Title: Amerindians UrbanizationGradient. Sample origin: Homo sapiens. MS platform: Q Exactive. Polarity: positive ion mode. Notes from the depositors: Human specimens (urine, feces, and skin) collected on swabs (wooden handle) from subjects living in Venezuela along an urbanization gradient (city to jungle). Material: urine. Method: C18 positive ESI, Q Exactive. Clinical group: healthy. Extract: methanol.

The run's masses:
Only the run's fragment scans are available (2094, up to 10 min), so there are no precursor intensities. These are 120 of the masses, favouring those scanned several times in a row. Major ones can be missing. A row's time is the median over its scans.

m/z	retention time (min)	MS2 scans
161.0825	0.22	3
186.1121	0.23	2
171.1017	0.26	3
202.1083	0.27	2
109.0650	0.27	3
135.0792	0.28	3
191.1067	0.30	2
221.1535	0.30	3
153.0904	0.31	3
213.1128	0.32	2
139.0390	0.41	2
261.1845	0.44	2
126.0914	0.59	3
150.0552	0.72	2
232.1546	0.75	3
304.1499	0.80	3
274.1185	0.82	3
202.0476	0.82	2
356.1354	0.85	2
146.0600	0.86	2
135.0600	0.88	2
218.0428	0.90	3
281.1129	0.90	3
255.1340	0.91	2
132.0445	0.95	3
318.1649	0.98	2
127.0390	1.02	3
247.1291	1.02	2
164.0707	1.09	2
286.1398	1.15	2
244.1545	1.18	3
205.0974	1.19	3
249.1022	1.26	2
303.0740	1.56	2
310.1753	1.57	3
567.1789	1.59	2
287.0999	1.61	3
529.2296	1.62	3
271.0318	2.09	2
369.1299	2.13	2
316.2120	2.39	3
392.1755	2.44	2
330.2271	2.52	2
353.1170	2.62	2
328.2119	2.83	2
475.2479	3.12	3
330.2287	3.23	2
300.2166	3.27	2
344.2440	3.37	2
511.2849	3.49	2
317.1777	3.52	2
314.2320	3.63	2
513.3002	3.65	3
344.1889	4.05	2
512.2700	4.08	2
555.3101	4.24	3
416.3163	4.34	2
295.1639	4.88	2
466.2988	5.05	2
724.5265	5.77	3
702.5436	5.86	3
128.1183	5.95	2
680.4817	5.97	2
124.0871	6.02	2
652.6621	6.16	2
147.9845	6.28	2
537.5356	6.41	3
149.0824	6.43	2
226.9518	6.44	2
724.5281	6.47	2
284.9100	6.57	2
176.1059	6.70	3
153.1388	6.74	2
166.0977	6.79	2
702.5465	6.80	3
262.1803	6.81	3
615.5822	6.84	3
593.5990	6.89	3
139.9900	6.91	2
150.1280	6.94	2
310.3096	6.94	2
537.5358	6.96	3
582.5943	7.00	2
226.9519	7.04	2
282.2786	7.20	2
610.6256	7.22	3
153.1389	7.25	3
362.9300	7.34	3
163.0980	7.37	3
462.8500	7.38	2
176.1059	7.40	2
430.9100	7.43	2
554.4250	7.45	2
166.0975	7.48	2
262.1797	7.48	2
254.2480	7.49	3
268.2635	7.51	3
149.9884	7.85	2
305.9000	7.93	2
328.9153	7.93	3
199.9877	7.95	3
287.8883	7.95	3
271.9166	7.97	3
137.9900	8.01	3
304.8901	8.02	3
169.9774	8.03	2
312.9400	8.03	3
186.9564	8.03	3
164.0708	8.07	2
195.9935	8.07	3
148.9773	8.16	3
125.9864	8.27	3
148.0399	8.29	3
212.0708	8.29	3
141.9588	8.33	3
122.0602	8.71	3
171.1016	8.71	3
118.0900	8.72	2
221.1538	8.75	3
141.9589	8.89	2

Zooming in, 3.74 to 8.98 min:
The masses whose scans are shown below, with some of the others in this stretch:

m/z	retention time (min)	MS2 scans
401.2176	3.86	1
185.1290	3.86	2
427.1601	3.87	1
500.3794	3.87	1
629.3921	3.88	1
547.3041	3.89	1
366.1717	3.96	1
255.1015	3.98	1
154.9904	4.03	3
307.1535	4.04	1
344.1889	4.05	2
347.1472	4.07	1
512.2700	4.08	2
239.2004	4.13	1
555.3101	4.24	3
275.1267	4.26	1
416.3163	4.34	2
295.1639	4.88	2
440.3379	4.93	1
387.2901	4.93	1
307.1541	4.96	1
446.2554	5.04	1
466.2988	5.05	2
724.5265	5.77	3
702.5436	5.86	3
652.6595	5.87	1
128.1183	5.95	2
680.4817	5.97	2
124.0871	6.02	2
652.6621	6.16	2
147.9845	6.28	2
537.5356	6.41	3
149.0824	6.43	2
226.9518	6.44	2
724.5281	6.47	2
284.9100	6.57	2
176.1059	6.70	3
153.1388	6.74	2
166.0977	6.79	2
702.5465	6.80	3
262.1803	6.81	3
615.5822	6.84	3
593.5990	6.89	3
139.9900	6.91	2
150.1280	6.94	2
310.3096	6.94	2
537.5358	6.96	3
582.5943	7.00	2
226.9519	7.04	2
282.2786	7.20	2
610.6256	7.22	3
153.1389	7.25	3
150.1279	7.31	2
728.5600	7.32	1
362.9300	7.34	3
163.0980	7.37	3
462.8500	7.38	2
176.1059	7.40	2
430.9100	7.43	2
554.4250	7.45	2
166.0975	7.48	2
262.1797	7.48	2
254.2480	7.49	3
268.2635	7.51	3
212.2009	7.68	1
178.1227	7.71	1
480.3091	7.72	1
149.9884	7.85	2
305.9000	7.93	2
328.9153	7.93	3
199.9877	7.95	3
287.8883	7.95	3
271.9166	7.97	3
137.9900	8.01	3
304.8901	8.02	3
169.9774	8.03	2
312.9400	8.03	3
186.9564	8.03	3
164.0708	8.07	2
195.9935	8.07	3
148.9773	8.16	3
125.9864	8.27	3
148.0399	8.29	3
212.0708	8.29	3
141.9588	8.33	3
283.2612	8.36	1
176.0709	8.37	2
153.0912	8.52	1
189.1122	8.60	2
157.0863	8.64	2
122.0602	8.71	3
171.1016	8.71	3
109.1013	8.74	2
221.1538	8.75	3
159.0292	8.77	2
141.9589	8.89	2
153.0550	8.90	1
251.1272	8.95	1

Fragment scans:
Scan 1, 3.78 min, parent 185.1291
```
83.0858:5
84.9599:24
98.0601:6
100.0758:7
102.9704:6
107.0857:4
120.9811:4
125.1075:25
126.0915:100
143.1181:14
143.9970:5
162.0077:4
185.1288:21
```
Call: Ion C9H17N2O2+, likely [M+H]+ of C9H16N2O2; structure open.
Ranked candidates for C9H16N2O2 [M+H]+:
- N-[3-(2-oxopyrrolidin-1-yl)propyl]acetamide, CC(=O)NCCCN1CCCC1=O, p=35%
- other, p=65%
Fragment ions:
- 83.0858 = C6H11+ (loss of C3H6N2O2)
- 98.0601 = C5H8NO+ (loss of C4H9NO)
- 100.0758 = C5H10NO+ (loss of C4H7NO)
- 125.1075 = C7H13N2+ (loss of C2H4O2)
- 126.0915 = C7H12NO+ (loss of C2H5NO)
- 143.1181 = C7H15N2O+ (loss of C2H2O)
- 185.1288 = C9H17N2O2+ (precursor)

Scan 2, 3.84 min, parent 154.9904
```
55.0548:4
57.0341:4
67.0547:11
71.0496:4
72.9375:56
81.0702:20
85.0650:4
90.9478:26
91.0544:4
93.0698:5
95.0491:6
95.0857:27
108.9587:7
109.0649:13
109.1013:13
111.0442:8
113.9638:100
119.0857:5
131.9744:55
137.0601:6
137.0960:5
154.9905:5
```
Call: Reads as iron adduct ion (FeC4H7N2O+).

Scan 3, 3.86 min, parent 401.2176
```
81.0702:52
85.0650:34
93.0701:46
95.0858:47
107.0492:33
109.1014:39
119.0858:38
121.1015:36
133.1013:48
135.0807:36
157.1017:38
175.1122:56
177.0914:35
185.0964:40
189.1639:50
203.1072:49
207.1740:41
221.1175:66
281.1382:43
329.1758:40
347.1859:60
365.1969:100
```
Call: Ion C20H33O8+, likely [M+H]+ of C20H32O8; structure open.
Ranked candidates for C20H32O8 [M+H]+:
- CCCCCC(O)C=CC1OOC(C=CC(O)CCCC(=O)O)C2CC1OO2, p=18%
- Ryanodol, CC1CCC2(O)C3(C)CC4(O)OC2(C1O)C1(O)C3(O)C(O)C(O)(C(C)C)C41C, p=12%
- CCCCCC(O)C=CC1OC(O)(C(=O)C=CC(O)CCCC(=O)O)CC1O, p=4%
- other, p=66%
Fragment ions:
- 81.0702 = C6H9+
- 85.0650 = C5H9O+
- 93.0701 = C7H9+
- 95.0858 = C7H11+
- 107.0492 = C7H7O+
- 109.1014 = C8H13+
- 119.0858 = C9H11+
- 121.1015 = C9H13+
- 133.1013 = C10H13+
- 135.0807 = C9H11O+
- 157.1017 = C12H13+
- 175.1122 = C12H15O+
- 177.0914 = C11H13O2+
- 185.0964 = C13H13O+
- 189.1639 = C14H21+
- 203.1072 = C13H15O2+
- 207.1740 = C14H23O+ (loss of C6H10O7)
- 221.1175 = C13H17O3+ (loss of C7H16O5)
- 281.1382 = C15H21O5+ (loss of C5H12O3)
- 329.1758 = C20H25O4+
- 347.1859 = C20H27O5+ (loss of 3 H2O)
- 365.1969 = C20H29O6+ (loss of 2 H2O)

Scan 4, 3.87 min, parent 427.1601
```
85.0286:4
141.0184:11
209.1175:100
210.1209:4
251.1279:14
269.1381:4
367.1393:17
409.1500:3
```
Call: Composition C20H27O10+; not identified further.
Fragment ions:
- 141.0184 = C6H5O4+
- 209.1175 = C12H17O3+
- 251.1279 = C14H19O4+ (loss of C6H8O6)
- 269.1381 = C14H21O5+ (loss of C6H6O5)
- 367.1393 = C18H23O8+ (loss of C2H4O2)

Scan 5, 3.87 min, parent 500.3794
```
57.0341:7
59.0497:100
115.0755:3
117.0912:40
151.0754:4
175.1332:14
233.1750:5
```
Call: Likely PPG (8), CC(O)COC(C)COC(C)COC(C)COC(C)COC(C)COC(C)COC(C)CO (C24H50O9, [M+NH4]+). Class: Organooxygen compounds.
Ranked candidates for C24H50O9 [M+NH4]+:
- PPG (8), CC(O)COC(C)COC(C)COC(C)COC(C)COC(C)COC(C)COC(C)CO, p=72%
- CC(O)COC(C)COC(C)COC(C)COCC(C)OCC(C)OCC(C)OCC(C)O, p=6%
- other, p=22%
Fragment ions:
- 57.0341 = C3H5O+
- 59.0497 = C3H7O+
- 117.0912 = C6H13O2+
- 175.1332 = C9H19O3+
- 233.1750 = C12H25O4+

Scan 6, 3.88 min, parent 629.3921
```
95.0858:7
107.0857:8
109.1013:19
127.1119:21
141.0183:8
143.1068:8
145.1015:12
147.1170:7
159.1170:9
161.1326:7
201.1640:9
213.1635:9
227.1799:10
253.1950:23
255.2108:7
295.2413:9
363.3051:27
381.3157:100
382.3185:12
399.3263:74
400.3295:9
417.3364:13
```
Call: Ion C33H57O11+, likely [M+H]+ of C33H56O11; structure open. Class: Steroids and steroid derivatives.
Fragment ions:
- 95.0858 = C7H11+
- 107.0857 = C8H11+
- 109.1013 = C8H13+
- 127.1119 = C8H15O+
- 141.0183 = C6H5O4+
- 143.1068 = C8H15O2+
- 145.1015 = C11H13+
- 147.1170 = C11H15+
- 159.1170 = C12H15+
- 161.1326 = C12H17+
- 201.1640 = C15H21+
- 213.1635 = C16H21+
- 227.1799 = C17H23+
- 253.1950 = C19H25+
- 255.2108 = C19H27+
- 295.2413 = C22H31+
- 399.3263 = C27H43O2+
- 417.3364 = C27H45O3+

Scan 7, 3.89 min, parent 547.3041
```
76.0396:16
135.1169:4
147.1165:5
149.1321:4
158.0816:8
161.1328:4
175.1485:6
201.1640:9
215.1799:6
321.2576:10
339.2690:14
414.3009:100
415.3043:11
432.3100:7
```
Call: Composition C26H47N2O8S+; not identified further.

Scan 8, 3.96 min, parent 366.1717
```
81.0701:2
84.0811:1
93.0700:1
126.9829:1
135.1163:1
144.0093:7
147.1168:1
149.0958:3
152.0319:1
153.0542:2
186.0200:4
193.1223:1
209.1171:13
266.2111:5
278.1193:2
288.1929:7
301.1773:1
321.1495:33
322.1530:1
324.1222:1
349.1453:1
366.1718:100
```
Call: Composition C17H29NNaO4S+; not identified further. Class: Carboxylic acids and derivatives. This ion alone may not settle the call.
Fragment ions:
- 81.0701 = C6H9+
- 93.0700 = C7H9+
- 144.0093 = C3H7NNaO2S+
- 149.0958 = C10H13O+
- 153.0542 = C8H9O3+
- 186.0200 = C5H9NNaO3S+ (loss of C12H20O)
- 209.1171 = C12H17O3+ (loss of C5H12NNaOS)
- 266.2111 = C16H28NO2+ (loss of CHNaO2S)
- 278.1193 = C13H21NNaO2S+ (loss of C4H8O2)
- 288.1929 = C16H27NNaO2+ (loss of CH2O2S)
- 301.1773 = C17H26NaO3+ (loss of H3NOS)
- 321.1495 = C16H26NaO3S+ (loss of CH3NO)
- 349.1453 = C17H26NaO4S+ (loss of NH3)
- 366.1718 = C17H29NNaO4S+ (precursor)

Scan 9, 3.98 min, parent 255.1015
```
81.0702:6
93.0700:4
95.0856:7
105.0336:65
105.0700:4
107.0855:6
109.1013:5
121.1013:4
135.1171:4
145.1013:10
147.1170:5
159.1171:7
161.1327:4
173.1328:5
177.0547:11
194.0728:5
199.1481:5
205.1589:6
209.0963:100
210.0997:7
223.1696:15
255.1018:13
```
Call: Composition C16H15O3+; not identified further. Class: Benzene and substituted derivatives.
Fragment ions:
- 81.0702 = C6H9+ (loss of C10H6O3)
- 105.0336 = C7H5O+ (loss of C9H10O2)
- 105.0700 = C8H9+ (loss of C8H6O3)
- 107.0855 = C8H11+ (loss of C8H4O3)
- 177.0547 = C10H9O3+ (loss of C6H6)
- 209.0963 = C15H13O+ (loss of CH2O2)
- 255.1018 = C16H15O3+ (precursor)

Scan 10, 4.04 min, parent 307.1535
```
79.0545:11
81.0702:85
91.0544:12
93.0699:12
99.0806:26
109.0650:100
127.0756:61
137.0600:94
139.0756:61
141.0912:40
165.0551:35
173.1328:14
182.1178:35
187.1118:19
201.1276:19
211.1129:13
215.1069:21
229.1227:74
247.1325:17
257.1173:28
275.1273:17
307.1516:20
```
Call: Composition C17H23O5+; not identified further.
Fragment ions:
- 79.0545 = C6H7+
- 81.0702 = C6H9+
- 91.0544 = C7H7+
- 93.0699 = C7H9+
- 99.0806 = C6H11O+
- 109.0650 = C7H9O+ (loss of C10H14O4)
- 127.0756 = C7H11O2+ (loss of C10H12O3)
- 137.0600 = C8H9O2+ (loss of C9H14O3)
- 139.0756 = C8H11O2+ (loss of C9H12O3)
- 141.0912 = C8H13O2+ (loss of C9H10O3)
- 165.0551 = C9H9O3+ (loss of C8H14O2)
- 173.1328 = C13H17+ (loss of C4H6O5)
- 187.1118 = C13H15O+ (loss of C4H8O4)
- 201.1276 = C14H17O+ (loss of C3H6O4)
- 211.1129 = C15H15O+
- 215.1069 = C14H15O2+ (loss of C3H8O3)
- 229.1227 = C15H17O2+ (loss of C2H6O3)
- 247.1325 = C15H19O3+ (loss of C2H4O2)
- 257.1173 = C16H17O3+
- 275.1273 = C16H19O4+ (loss of CH4O)
- 307.1516 = C17H23O5+ (precursor)

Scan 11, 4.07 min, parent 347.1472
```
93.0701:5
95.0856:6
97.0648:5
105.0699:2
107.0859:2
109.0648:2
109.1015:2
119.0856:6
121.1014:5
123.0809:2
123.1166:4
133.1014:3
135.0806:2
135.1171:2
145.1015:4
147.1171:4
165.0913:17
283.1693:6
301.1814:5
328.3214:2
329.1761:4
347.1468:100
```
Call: Tentative composition C17H24NaO6+.
Fragment ions:
- 93.0701 = C7H9+
- 95.0856 = C7H11+
- 97.0648 = C6H9O+
- 105.0699 = C8H9+
- 107.0859 = C8H11+
- 109.0648 = C7H9O+
- 109.1015 = C8H13+
- 119.0856 = C9H11+
- 121.1014 = C9H13+
- 123.0809 = C8H11O+
- 123.1166 = C9H15+
- 133.1014 = C10H13+
- 135.0806 = C9H11O+
- 135.1171 = C10H15+
- 145.1015 = C11H13+
- 147.1171 = C11H15+
- 165.0913 = C10H13O2+ (loss of C7H11NaO4)
- 347.1468 = C17H24NaO6+ (precursor)

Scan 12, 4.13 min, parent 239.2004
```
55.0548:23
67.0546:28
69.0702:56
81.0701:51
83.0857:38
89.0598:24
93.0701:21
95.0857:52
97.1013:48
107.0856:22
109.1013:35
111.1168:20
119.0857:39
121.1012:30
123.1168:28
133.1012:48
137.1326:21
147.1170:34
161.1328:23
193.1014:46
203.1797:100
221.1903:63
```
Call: Composition C15H27O2+; not identified further.
Fragment ions:
- 55.0548 = C4H7+ (loss of C11H20O2)
- 67.0546 = C5H7+ (loss of C10H20O2)
- 69.0702 = C5H9+ (loss of C10H18O2)
- 81.0701 = C6H9+ (loss of C9H18O2)
- 83.0857 = C6H11+ (loss of C9H16O2)
- 93.0701 = C7H9+ (loss of C8H18O2)
- 95.0857 = C7H11+ (loss of C8H16O2)
- 97.1013 = C7H13+ (loss of C8H14O2)
- 107.0856 = C8H11+ (loss of C7H16O2)
- 109.1013 = C8H13+ (loss of C7H14O2)
- 111.1168 = C8H15+ (loss of C7H12O2)
- 119.0857 = C9H11+
- 121.1012 = C9H13+ (loss of C6H14O2)
- 123.1168 = C9H15+ (loss of C6H12O2)
- 137.1326 = C10H17+ (loss of C5H10O2)
- 161.1328 = C12H17+
- 203.1797 = C15H23+ (loss of 2 H2O)
- 221.1903 = C15H25O+ (loss of H2O)

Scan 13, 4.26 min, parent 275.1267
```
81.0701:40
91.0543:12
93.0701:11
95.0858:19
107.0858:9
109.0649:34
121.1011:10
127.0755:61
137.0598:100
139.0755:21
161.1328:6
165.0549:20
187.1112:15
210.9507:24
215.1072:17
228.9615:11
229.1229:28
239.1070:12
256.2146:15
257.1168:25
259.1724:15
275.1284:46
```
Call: Tentative composition C16H19O4+.
Fragment ions:
- 81.0701 = C6H9+ (loss of C10H10O4)
- 91.0543 = C7H7+ (loss of C9H12O4)
- 93.0701 = C7H9+ (loss of C9H10O4)
- 95.0858 = C7H11+ (loss of C9H8O4)
- 107.0858 = C8H11+ (loss of C8H8O4)
- 109.0649 = C7H9O+ (loss of C9H10O3)
- 121.1011 = C9H13+ (loss of C7H6O4)
- 127.0755 = C7H11O2+ (loss of C9H8O2)
- 137.0598 = C8H9O2+ (loss of C8H10O2)
- 139.0755 = C8H11O2+ (loss of C8H8O2)
- 161.1328 = C12H17+ (loss of C4H2O4)
- 165.0549 = C9H9O3+ (loss of C7H10O)
- 187.1112 = C13H15O+ (loss of C3H4O3)
- 215.1072 = C14H15O2+ (loss of C2H4O2)
- 229.1229 = C15H17O2+ (loss of CH2O2)
- 239.1070 = C16H15O2+ (loss of 2 H2O)
- 257.1168 = C16H17O3+ (loss of H2O)
- 275.1284 = C16H19O4+ (precursor)

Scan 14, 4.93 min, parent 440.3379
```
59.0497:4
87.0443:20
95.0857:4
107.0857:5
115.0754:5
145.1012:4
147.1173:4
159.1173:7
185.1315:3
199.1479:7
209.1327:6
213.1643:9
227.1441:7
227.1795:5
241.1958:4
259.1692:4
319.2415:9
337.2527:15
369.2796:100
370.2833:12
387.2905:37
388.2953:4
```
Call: Tentative: Cholic Acid, Methyl Ester (C25H42O5, [M+NH4]+), COC(=O)CCC(C)C1CCC2C3C(O)CC4CC(O)CCC4(C)C3CC(O)C12C, or a close isomer. Compound class: Lipids and lipid-like molecules / Steroids and steroid derivatives.
Fragment ions:
- 115.0754 = C6H11O2+
- 159.1173 = C12H15+
- 199.1479 = C15H19+
- 209.1327 = C16H17+
- 213.1643 = C16H21+
- 241.1958 = C18H25+
- 337.2527 = C24H33O+
- 369.2796 = C25H37O2+
- 387.2905 = C25H39O3+ (loss of 2 H2O + NH3)

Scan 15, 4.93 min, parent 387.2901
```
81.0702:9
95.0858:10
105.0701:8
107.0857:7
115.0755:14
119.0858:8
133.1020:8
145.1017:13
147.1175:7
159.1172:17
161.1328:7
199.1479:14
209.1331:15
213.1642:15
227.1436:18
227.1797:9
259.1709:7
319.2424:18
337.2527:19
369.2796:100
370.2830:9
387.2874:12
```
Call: Elutes with scan 14, and the two masses fit one molecule, C25H42O5, as [M+NH4]+ there and [M+H-2H2O]+ here. So this ion is probably C25H39O3+.
Fragment ions:
- 81.0702 = C6H9+
- 95.0858 = C7H11+
- 105.0701 = C8H9+
- 107.0857 = C8H11+
- 115.0755 = C6H11O2+
- 119.0858 = C9H11+
- 133.1020 = C10H13+
- 145.1017 = C11H13+
- 147.1175 = C11H15+
- 159.1172 = C12H15+
- 161.1328 = C12H17+
- 199.1479 = C15H19+ (loss of C10H20O3)
- 209.1331 = C16H17+
- 213.1642 = C16H21+ (loss of C9H18O3)
- 227.1436 = C16H19O+ (loss of C9H20O2)
- 227.1797 = C17H23+ (loss of C8H16O3)
- 259.1709 = C17H23O2+ (loss of C8H16O)
- 319.2424 = C24H31+
- 337.2527 = C24H33O+
- 369.2796 = C25H37O2+ (loss of H2O)
- 387.2874 = C25H39O3+ (precursor)

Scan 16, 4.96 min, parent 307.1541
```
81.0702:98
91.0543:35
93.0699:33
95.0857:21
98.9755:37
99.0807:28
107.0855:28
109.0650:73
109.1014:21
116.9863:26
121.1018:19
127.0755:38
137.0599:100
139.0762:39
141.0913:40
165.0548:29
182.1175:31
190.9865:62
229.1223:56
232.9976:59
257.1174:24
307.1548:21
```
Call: Ion C17H23O5+, likely [M+H]+ of C17H22O5; structure open.
Fragment ions:
- 81.0702 = C6H9+
- 91.0543 = C7H7+
- 93.0699 = C7H9+
- 95.0857 = C7H11+
- 99.0807 = C6H11O+
- 107.0855 = C8H11+
- 109.0650 = C7H9O+ (loss of C10H14O4)
- 109.1014 = C8H13+ (loss of C9H10O5)
- 121.1018 = C9H13+ (loss of C8H10O5)
- 127.0755 = C7H11O2+ (loss of C10H12O3)
- 137.0599 = C8H9O2+ (loss of C9H14O3)
- 139.0762 = C8H11O2+ (loss of C9H12O3)
- 141.0913 = C8H13O2+ (loss of C9H10O3)
- 165.0548 = C9H9O3+ (loss of C8H14O2)
- 229.1223 = C15H17O2+ (loss of C2H6O3)
- 257.1174 = C16H17O3+
- 307.1548 = C17H23O5+ (precursor)

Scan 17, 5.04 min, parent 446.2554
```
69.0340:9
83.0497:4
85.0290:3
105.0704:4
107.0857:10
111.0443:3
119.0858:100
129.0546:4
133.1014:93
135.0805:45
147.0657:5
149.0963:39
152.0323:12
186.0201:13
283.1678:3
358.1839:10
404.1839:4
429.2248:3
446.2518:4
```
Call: Ion C25H36NO6+, likely [M+NH4]+ of C25H32O6; structure open.
Ranked candidates for C25H32O6 [M+NH4]+:
- Cc1ccc(C2OC3COC(c4ccc(C(C)C)cc4)OC3C(C(O)CO)O2)cc1C, p=12%
- Cc1ccc(C2OCC3OC(c4ccc(C(C)C)cc4)OC(C(O)CO)C3O2)cc1C, p=4%
- other, p=84%
Fragment ions:
- 69.0340 = C4H5O+
- 105.0704 = C8H9+
- 107.0857 = C8H11+
- 119.0858 = C9H11+
- 129.0546 = C6H9O3+
- 133.1014 = C10H13+
- 135.0805 = C9H11O+
- 147.0657 = C6H11O4+
- 149.0963 = C10H13O+
- 446.2518 = C25H36NO6+ (precursor)

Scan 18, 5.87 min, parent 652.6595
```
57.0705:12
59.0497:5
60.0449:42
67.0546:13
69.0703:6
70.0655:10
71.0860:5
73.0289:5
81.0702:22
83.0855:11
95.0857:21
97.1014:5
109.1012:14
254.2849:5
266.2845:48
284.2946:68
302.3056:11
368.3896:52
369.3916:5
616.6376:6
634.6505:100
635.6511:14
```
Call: Tentative: Cer 42:0;O2 (C42H85NO3, [M+H]+). (ceramide).
Fragment ions:
- 95.0857 = C7H11+
- 97.1014 = C7H13+
- 109.1012 = C8H13+
- 254.2849 = C17H36N+
- 266.2845 = C18H36N+
- 284.2946 = C18H38NO+
- 302.3056 = C18H40NO2+
- 368.3896 = C24H50NO+
- 616.6376 = C42H82NO+ (loss of 2 H2O)
- 634.6505 = C42H84NO2+ (loss of H2O)

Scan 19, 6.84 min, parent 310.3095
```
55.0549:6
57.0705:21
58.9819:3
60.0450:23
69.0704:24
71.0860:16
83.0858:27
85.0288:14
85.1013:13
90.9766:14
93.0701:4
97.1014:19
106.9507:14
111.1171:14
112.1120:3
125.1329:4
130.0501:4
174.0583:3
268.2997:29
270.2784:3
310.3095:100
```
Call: Composition C20H40NO+; not identified further.
Fragment ions:
- 55.0549 = C4H7+
- 57.0705 = C4H9+
- 60.0450 = C2H6NO+
- 69.0704 = C5H9+
- 71.0860 = C5H11+
- 83.0858 = C6H11+
- 85.1013 = C6H13+
- 93.0701 = C7H9+
- 97.1014 = C7H13+
- 111.1171 = C8H15+ (loss of C12H25NO)
- 112.1120 = C7H14N+ (loss of C13H26O)
- 125.1329 = C9H17+ (loss of C11H23NO)
- 268.2997 = C18H38N+ (loss of C2H2O)
- 270.2784 = C17H36NO+ (loss of C3H4)
- 310.3095 = C20H40NO+ (precursor)

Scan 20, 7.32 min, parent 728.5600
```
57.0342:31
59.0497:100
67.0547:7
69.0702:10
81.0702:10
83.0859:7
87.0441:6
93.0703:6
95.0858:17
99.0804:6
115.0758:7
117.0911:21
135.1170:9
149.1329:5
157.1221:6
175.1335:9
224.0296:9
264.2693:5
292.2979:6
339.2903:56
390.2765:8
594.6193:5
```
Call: Composition C41H79NO7P+; not identified further. Class: Glycerophospholipids.
Fragment ions:
- 57.0342 = C3H5O+
- 59.0497 = C3H7O+
- 67.0547 = C5H7+
- 69.0702 = C5H9+
- 81.0702 = C6H9+
- 83.0859 = C6H11+
- 87.0441 = C4H7O2+
- 93.0703 = C7H9+
- 95.0858 = C7H11+
- 99.0804 = C6H11O+
- 115.0758 = C6H11O2+
- 117.0911 = C6H13O2+
- 135.1170 = C10H15+
- 149.1329 = C11H17+
- 157.1221 = C9H17O2+
- 175.1335 = C9H19O3+
- 264.2693 = C18H34N+
- 339.2903 = C21H39O3+
- 390.2765 = C20H41NO4P+

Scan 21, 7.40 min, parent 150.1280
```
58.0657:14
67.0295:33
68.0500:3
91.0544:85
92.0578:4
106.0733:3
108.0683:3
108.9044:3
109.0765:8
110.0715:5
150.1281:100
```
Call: Composition C10H16N+; not identified further. Class: Benzene and substituted derivatives.
Fragment ions:
- 58.0657 = C3H8N+ (loss of C7H8)
- 91.0544 = C7H7+ (loss of C3H9N)
- 150.1281 = C10H16N+ (precursor)

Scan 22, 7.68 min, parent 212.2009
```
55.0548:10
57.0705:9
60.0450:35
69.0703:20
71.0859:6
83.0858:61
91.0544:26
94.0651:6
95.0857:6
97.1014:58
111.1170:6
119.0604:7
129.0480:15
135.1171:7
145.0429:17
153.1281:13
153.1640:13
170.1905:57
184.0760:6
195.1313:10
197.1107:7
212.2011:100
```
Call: Composition C13H26NO+; not identified further.
Fragment ions:
- 55.0548 = C4H7+ (loss of C9H19NO)
- 57.0705 = C4H9+ (loss of C9H17NO)
- 60.0450 = C2H6NO+ (loss of C11H20)
- 69.0703 = C5H9+ (loss of C8H17NO)
- 71.0859 = C5H11+ (loss of C8H15NO)
- 83.0858 = C6H11+ (loss of C7H15NO)
- 91.0544 = C7H7+
- 94.0651 = C6H8N+
- 95.0857 = C7H11+ (loss of C6H15NO)
- 97.1014 = C7H13+ (loss of C6H13NO)
- 111.1170 = C8H15+ (loss of C5H11NO)
- 135.1171 = C10H15+
- 153.1281 = C10H17O+ (loss of C3H9N)
- 153.1640 = C11H21+ (loss of C2H5NO)
- 170.1905 = C11H24N+ (loss of C2H2O)
- 212.2011 = C13H26NO+ (precursor)

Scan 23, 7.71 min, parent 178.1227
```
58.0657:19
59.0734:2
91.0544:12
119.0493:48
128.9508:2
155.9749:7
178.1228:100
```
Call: Composition C11H16NO+; not identified further.
Ranked candidates for C11H16NO [M]+:
- (3-formylphenyl)methyl-trimethylazanium, C[N+](C)(C)Cc1cccc(C=O)c1, p=18%
- (2-formylphenyl)methyl-trimethylazanium, C[N+](C)(C)Cc1ccccc1C=O, p=18%
- trimethyl(phenacyl)azanium, C[N+](C)(C)CC(=O)c1ccccc1, p=16%
- (4-formylphenyl)methyl-trimethylazanium, C[N+](C)(C)Cc1ccc(C=O)cc1, p=4%
- other, p=44%
Fragment ions:
- 58.0657 = C3H8N+ (loss of C8H8O)
- 91.0544 = C7H7+ (loss of C4H9NO)
- 119.0493 = C8H7O+ (loss of C3H9N)
- 178.1228 = C11H16NO+ (precursor)

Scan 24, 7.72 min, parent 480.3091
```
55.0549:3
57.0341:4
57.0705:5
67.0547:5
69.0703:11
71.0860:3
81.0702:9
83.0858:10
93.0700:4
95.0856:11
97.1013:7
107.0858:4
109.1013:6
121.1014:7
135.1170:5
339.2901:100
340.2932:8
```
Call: [M+H]+ of LPE 18:1, C23H46NO7P (rule-based lipid annotation). Double-bond position and branching are not determined.
Fragment ions:
- 57.0341 = C3H5O+
- 57.0705 = C4H9+
- 67.0547 = C5H7+
- 69.0703 = C5H9+
- 81.0702 = C6H9+
- 83.0858 = C6H11+
- 95.0856 = C7H11+
- 97.1013 = C7H13+
- 109.1013 = C8H13+
- 121.1014 = C9H13+
- 135.1170 = C10H15+
- 339.2901 = C21H39O3+ (loss of C2H8NO4P)

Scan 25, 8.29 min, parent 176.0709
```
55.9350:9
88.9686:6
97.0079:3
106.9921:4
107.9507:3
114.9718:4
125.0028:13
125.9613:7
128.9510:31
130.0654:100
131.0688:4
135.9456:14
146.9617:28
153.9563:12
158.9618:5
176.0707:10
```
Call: Best structure, with high confidence: Indole-3-acetic acid, O=C(O)Cc1c[nH]c2ccccc12 (C10H9NO2, [M+H]+). Class: Indoles and derivatives.
Ranked candidates for C10H9NO2 [M+H]+:
- Indole-3-acetic acid, O=C(O)Cc1c[nH]c2ccccc12, p=90%
- other, p=10%
Fragment ions:
- 130.0654 = C9H8N+ indolylmethyl (quinolinium)
- 176.0707 = C10H10NO2+ (precursor)

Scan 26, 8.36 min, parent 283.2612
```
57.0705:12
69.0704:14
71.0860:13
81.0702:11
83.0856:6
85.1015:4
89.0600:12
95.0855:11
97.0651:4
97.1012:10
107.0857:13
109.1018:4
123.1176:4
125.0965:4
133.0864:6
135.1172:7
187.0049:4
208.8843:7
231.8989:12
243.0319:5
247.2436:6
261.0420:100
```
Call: Low-mass fragments fit 83.0856 C6H11+, 81.0702 C6H9+, 71.0860 C5H11+, 69.0704 C5H9+, 57.0705 C4H9+. No confident formula. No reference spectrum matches.

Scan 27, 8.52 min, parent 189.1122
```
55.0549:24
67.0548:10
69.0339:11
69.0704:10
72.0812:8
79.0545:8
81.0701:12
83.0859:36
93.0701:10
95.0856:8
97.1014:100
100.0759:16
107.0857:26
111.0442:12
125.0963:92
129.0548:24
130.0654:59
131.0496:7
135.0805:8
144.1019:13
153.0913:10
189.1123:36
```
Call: Ion C9H17O4+, likely [M+H]+ of C9H16O4; structure open.
Fragment ions:
- 55.0549 = C4H7+ (loss of C5H10O4)
- 67.0548 = C5H7+ (loss of C4H10O4)
- 69.0339 = C4H5O+ (loss of C5H12O3)
- 69.0704 = C5H9+ (loss of C4H8O4)
- 79.0545 = C6H7+
- 81.0701 = C6H9+ (loss of C3H8O4)
- 83.0859 = C6H11+ (loss of C3H6O4)
- 93.0701 = C7H9+
- 95.0856 = C7H11+ (loss of C2H6O4)
- 97.1014 = C7H13+ (loss of C2H4O4)
- 107.0857 = C8H11+
- 111.0442 = C6H7O2+
- 125.0963 = C8H13O+ (loss of CH2O2 + H2O)
- 129.0548 = C6H9O3+ (loss of C3H8O)
- 135.0805 = C9H11O+ (loss of 3 H2O)
- 153.0913 = C9H13O2+ (loss of 2 H2O)
- 189.1123 = C9H17O4+ (precursor)

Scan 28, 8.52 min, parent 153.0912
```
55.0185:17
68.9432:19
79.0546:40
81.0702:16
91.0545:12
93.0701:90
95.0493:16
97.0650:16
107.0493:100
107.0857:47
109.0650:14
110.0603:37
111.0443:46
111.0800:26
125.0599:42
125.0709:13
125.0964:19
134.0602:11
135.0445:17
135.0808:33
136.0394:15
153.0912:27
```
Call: Comes out with scan 27, and together they fit one molecule, C9H16O4, as [M+H]+ there and [M+H-2H2O]+ here. So this ion is probably C9H13O2+.
Fragment ions:
- 55.0185 = C3H3O+ (loss of C6H10O)
- 79.0546 = C6H7+ (loss of C3H6O2)
- 81.0702 = C6H9+ (loss of C3H4O2)
- 91.0545 = C7H7+ (loss of C2H6O2)
- 93.0701 = C7H9+ (loss of C2H4O2)
- 95.0493 = C6H7O+ (loss of C3H6O)
- 97.0650 = C6H9O+ (loss of C3H4O)
- 107.0493 = C7H7O+ (loss of C2H6O)
- 107.0857 = C8H11+ (loss of CH2O2)
- 109.0650 = C7H9O+ (loss of C2H4O)
- 111.0443 = C6H7O2+ (loss of C3H6)
- 111.0800 = C7H11O+ (loss of C2H2O)
- 125.0599 = C7H9O2+ (loss of C2H4)
- 125.0964 = C8H13O+ (loss of CO)
- 135.0808 = C9H11O+ (loss of H2O)
- 153.0912 = C9H13O2+ (precursor)

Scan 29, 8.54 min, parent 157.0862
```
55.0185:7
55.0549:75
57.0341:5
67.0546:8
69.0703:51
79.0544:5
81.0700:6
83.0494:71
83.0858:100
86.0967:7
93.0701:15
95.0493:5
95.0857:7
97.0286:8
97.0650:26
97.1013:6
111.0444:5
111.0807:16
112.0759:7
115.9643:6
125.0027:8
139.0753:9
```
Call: Composition C8H13O3+; not identified further.
Fragment ions:
- 55.0185 = C3H3O+ (loss of C5H10O2)
- 55.0549 = C4H7+ (loss of C4H6O3)
- 57.0341 = C3H5O+ (loss of C5H8O2)
- 67.0546 = C5H7+ (loss of C3H6O3)
- 69.0703 = C5H9+ (loss of C3H4O3)
- 79.0544 = C6H7+ (loss of C2H6O3)
- 81.0700 = C6H9+ (loss of C2H4O3)
- 83.0494 = C5H7O+ (loss of C3H6O2)
- 83.0858 = C6H11+ (loss of C2H2O3)
- 93.0701 = C7H9+ (loss of CH2O2 + H2O)
- 95.0493 = C6H7O+ (loss of C2H6O2)
- 95.0857 = C7H11+ (loss of CH2O3)
- 97.0286 = C5H5O2+ (loss of C3H8O)
- 97.0650 = C6H9O+ (loss of C2H4O2)
- 111.0444 = C6H7O2+ (loss of C2H6O)
- 111.0807 = C7H11O+ (loss of CH2O2)
- 139.0753 = C8H11O2+ (loss of H2O)

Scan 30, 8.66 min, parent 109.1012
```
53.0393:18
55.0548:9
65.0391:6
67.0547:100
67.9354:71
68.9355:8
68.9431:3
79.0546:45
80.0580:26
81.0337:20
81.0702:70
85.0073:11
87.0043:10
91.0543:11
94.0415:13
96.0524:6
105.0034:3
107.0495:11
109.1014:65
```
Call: Composition C8H13+; not identified further.
Ranked candidates for C8H12 [M+H]+:
- 4-Vinylcyclohexene, C=CC1CC=CCC1, p=6%
- 1,3-Octadiene, C1=CCCCCC=C1, p=4%
- other, p=90%
Fragment ions:
- 53.0393 = C4H5+ (loss of C4H8)
- 55.0548 = C4H7+ (loss of C4H6)
- 65.0391 = C5H5+ (loss of C3H8)
- 67.0547 = C5H7+ (loss of C3H6)
- 79.0546 = C6H7+ (loss of C2H6)
- 81.0702 = C6H9+ (loss of C2H4)
- 109.1014 = C8H13+ (precursor)

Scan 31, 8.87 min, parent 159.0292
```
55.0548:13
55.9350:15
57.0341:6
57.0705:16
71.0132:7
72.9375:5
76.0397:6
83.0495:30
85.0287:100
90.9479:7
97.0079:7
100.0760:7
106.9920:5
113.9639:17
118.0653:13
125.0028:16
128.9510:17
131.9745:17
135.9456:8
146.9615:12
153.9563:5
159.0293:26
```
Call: Composition C6H7O5+; not identified further. Possibly formed in the source.
Fragment ions:
- 57.0341 = C3H5O+ (loss of C3H2O4)
- 71.0132 = C3H3O2+ (loss of C3H4O3)
- 85.0287 = C4H5O2+ (loss of C2H2O3)
- 159.0293 = C6H7O5+ (precursor)

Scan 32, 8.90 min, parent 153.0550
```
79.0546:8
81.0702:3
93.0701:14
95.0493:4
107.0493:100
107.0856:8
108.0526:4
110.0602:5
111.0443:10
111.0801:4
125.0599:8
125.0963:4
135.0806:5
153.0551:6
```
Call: Composition C8H9O3+; not identified further.
Fragment ions:
- 79.0546 = C6H7+ (loss of C2H2O3)
- 107.0493 = C7H7O+ (loss of CH2O2)
- 111.0443 = C6H7O2+ (loss of C2H2O)
- 125.0599 = C7H9O2+ (loss of CO)
- 153.0551 = C8H9O3+ (precursor)

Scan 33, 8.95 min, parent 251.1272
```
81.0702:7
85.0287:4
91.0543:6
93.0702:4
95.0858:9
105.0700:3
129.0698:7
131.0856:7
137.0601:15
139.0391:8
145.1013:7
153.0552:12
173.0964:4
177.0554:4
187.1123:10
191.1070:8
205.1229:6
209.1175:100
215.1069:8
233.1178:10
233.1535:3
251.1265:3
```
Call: Tentative composition C14H19O4+.
Fragment ions:
- 81.0702 = C6H9+ (loss of C8H10O4)
- 91.0543 = C7H7+ (loss of C7H12O4)
- 95.0858 = C7H11+ (loss of C7H8O4)
- 129.0698 = C10H9+ (loss of C4H10O4)
- 131.0856 = C10H11+ (loss of C4H8O4)
- 137.0601 = C8H9O2+ (loss of C6H10O2)
- 139.0391 = C7H7O3+ (loss of C7H12O)
- 145.1013 = C11H13+ (loss of C3H6O4)
- 153.0552 = C8H9O3+ (loss of C6H10O)
- 187.1123 = C13H15O+ (loss of CH2O2 + H2O)
- 191.1070 = C12H15O2+ (loss of C2H4O2)
- 205.1229 = C13H17O2+ (loss of CH2O2)
- 209.1175 = C12H17O3+ (loss of C2H2O)
- 215.1069 = C14H15O2+ (loss of 2 H2O)
- 233.1178 = C14H17O3+ (loss of H2O)
- 251.1265 = C14H19O4+ (precursor)

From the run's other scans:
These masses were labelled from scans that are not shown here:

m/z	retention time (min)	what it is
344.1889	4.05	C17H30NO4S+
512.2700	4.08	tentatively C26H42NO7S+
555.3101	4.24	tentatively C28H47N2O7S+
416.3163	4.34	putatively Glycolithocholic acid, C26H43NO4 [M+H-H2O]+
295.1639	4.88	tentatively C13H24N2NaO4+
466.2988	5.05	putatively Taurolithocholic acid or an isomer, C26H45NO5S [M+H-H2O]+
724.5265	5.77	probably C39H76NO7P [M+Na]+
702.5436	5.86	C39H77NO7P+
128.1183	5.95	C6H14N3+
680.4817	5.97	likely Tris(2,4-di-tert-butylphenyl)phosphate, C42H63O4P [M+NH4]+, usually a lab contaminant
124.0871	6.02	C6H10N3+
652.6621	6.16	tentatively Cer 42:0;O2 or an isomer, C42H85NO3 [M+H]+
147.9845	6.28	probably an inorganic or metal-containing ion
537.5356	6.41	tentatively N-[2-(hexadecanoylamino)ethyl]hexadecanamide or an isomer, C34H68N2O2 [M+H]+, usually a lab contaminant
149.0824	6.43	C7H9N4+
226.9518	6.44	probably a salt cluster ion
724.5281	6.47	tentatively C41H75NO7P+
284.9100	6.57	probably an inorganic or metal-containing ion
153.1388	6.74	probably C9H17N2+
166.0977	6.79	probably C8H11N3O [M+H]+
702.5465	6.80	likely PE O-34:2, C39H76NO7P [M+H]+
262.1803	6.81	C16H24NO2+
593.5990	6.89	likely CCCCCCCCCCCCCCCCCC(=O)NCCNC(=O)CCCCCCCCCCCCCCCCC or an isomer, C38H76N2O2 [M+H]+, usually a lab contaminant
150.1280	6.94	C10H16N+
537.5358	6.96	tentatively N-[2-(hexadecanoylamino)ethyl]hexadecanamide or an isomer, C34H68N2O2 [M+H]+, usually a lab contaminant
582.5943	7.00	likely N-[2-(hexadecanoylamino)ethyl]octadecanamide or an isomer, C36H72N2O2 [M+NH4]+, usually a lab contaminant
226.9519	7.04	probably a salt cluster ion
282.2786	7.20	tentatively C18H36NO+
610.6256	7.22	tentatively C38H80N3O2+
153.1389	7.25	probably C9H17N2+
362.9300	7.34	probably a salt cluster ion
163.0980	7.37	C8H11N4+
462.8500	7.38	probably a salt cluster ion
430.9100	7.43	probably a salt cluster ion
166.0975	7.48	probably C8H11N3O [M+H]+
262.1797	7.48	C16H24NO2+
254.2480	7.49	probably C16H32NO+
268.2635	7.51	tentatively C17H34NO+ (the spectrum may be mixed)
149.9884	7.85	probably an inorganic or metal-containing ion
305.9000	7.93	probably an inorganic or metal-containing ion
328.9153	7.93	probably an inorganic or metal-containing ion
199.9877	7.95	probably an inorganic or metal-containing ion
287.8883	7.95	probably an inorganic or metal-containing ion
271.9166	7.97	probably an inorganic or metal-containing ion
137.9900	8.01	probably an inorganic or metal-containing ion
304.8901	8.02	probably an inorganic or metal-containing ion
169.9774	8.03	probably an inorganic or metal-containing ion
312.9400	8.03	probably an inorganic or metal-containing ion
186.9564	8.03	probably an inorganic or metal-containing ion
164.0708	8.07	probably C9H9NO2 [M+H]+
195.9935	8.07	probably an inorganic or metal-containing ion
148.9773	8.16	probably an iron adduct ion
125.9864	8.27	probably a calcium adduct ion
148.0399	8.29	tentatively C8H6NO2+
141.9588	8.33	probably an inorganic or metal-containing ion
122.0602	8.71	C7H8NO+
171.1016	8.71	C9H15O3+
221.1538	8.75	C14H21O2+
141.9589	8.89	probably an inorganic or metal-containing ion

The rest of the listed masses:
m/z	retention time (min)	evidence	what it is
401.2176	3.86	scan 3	probably C20H32O8 [M+H]+
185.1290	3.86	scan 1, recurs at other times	probably C9H16N2O2 [M+H]+ (perhaps background, or a peak's tail)
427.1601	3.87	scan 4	C20H27O10+
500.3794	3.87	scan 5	likely PPG (8), C24H50O9 [M+NH4]+, usually a lab contaminant
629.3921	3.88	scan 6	probably C33H56O11 [M+H]+
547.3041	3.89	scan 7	probably C26H47N2O8S+
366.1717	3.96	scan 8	probably C17H29NNaO4S+
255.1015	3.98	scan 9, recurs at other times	C16H15O3+ (perhaps background, or a peak's tail)
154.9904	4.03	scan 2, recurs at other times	probably an iron adduct ion (perhaps background, or a peak's tail)
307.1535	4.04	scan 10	C17H23O5+
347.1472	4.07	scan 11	tentatively C17H24NaO6+
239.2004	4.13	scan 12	C15H27O2+
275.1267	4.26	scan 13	tentatively C16H19O4+
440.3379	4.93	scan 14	tentatively Cholic Acid, Methyl Ester or an isomer, C25H42O5 [M+NH4]+
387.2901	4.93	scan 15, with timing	probably [M+H-2H2O]+ of the molecule that gives 440.3379 (tentatively Cholic Acid, Methyl Ester or an isomer)
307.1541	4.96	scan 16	probably C17H22O5 [M+H]+
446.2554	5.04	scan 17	probably C25H32O6 [M+NH4]+
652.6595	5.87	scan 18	tentatively Cer 42:0;O2 or an isomer, C42H85NO3 [M+H]+
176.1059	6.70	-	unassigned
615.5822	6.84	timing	probably [M+Na]+ of the molecule that gives 593.5990 (C38H76N2O2), usually a lab contaminant
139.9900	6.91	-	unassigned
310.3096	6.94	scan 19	C20H40NO+
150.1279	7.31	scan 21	C10H16N+
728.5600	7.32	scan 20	C41H79NO7P+
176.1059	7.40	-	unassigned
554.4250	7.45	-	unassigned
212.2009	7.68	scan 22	C13H26NO+
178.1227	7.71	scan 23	C11H16NO+
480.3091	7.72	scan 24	LPE 18:1, C23H46NO7P [M+H]+
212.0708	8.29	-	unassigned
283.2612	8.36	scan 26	unassigned
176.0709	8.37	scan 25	Indole-3-acetic acid, C10H9NO2 [M+H]+
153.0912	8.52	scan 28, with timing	probably [M+H-2H2O]+ of the molecule that gives 189.1122 (C9H16O4)
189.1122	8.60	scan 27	probably C9H16O4 [M+H]+
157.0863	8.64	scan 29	C8H13O3+
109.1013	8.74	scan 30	C8H13+
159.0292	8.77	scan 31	probably C6H7O5+
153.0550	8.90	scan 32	C8H9O3+
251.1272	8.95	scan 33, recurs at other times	tentatively C14H19O4+ (perhaps background, or a peak's tail)

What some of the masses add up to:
- At 4.93 min, 2 masses probably come from one molecule, tentatively Cholic Acid, Methyl Ester or an isomer (C25H42O5): 440.3379 [M+NH4]+ and 387.2901 [M+H-2H2O]+.
- At 6.89 min, 2 masses probably come from one molecule, likely CCCCCCCCCCCCCCCCCC(=O)NCCNC(=O)CCCCCCCCCCCCCCCCC or an isomer (C38H76N2O2), usually a lab contaminant: 593.5990 [M+H]+ and 615.5822 [M+Na]+.
- At 8.60 min, 2 masses probably come from one molecule, C9H16O4: 189.1122 [M+H]+ and 153.0912 [M+H-2H2O]+.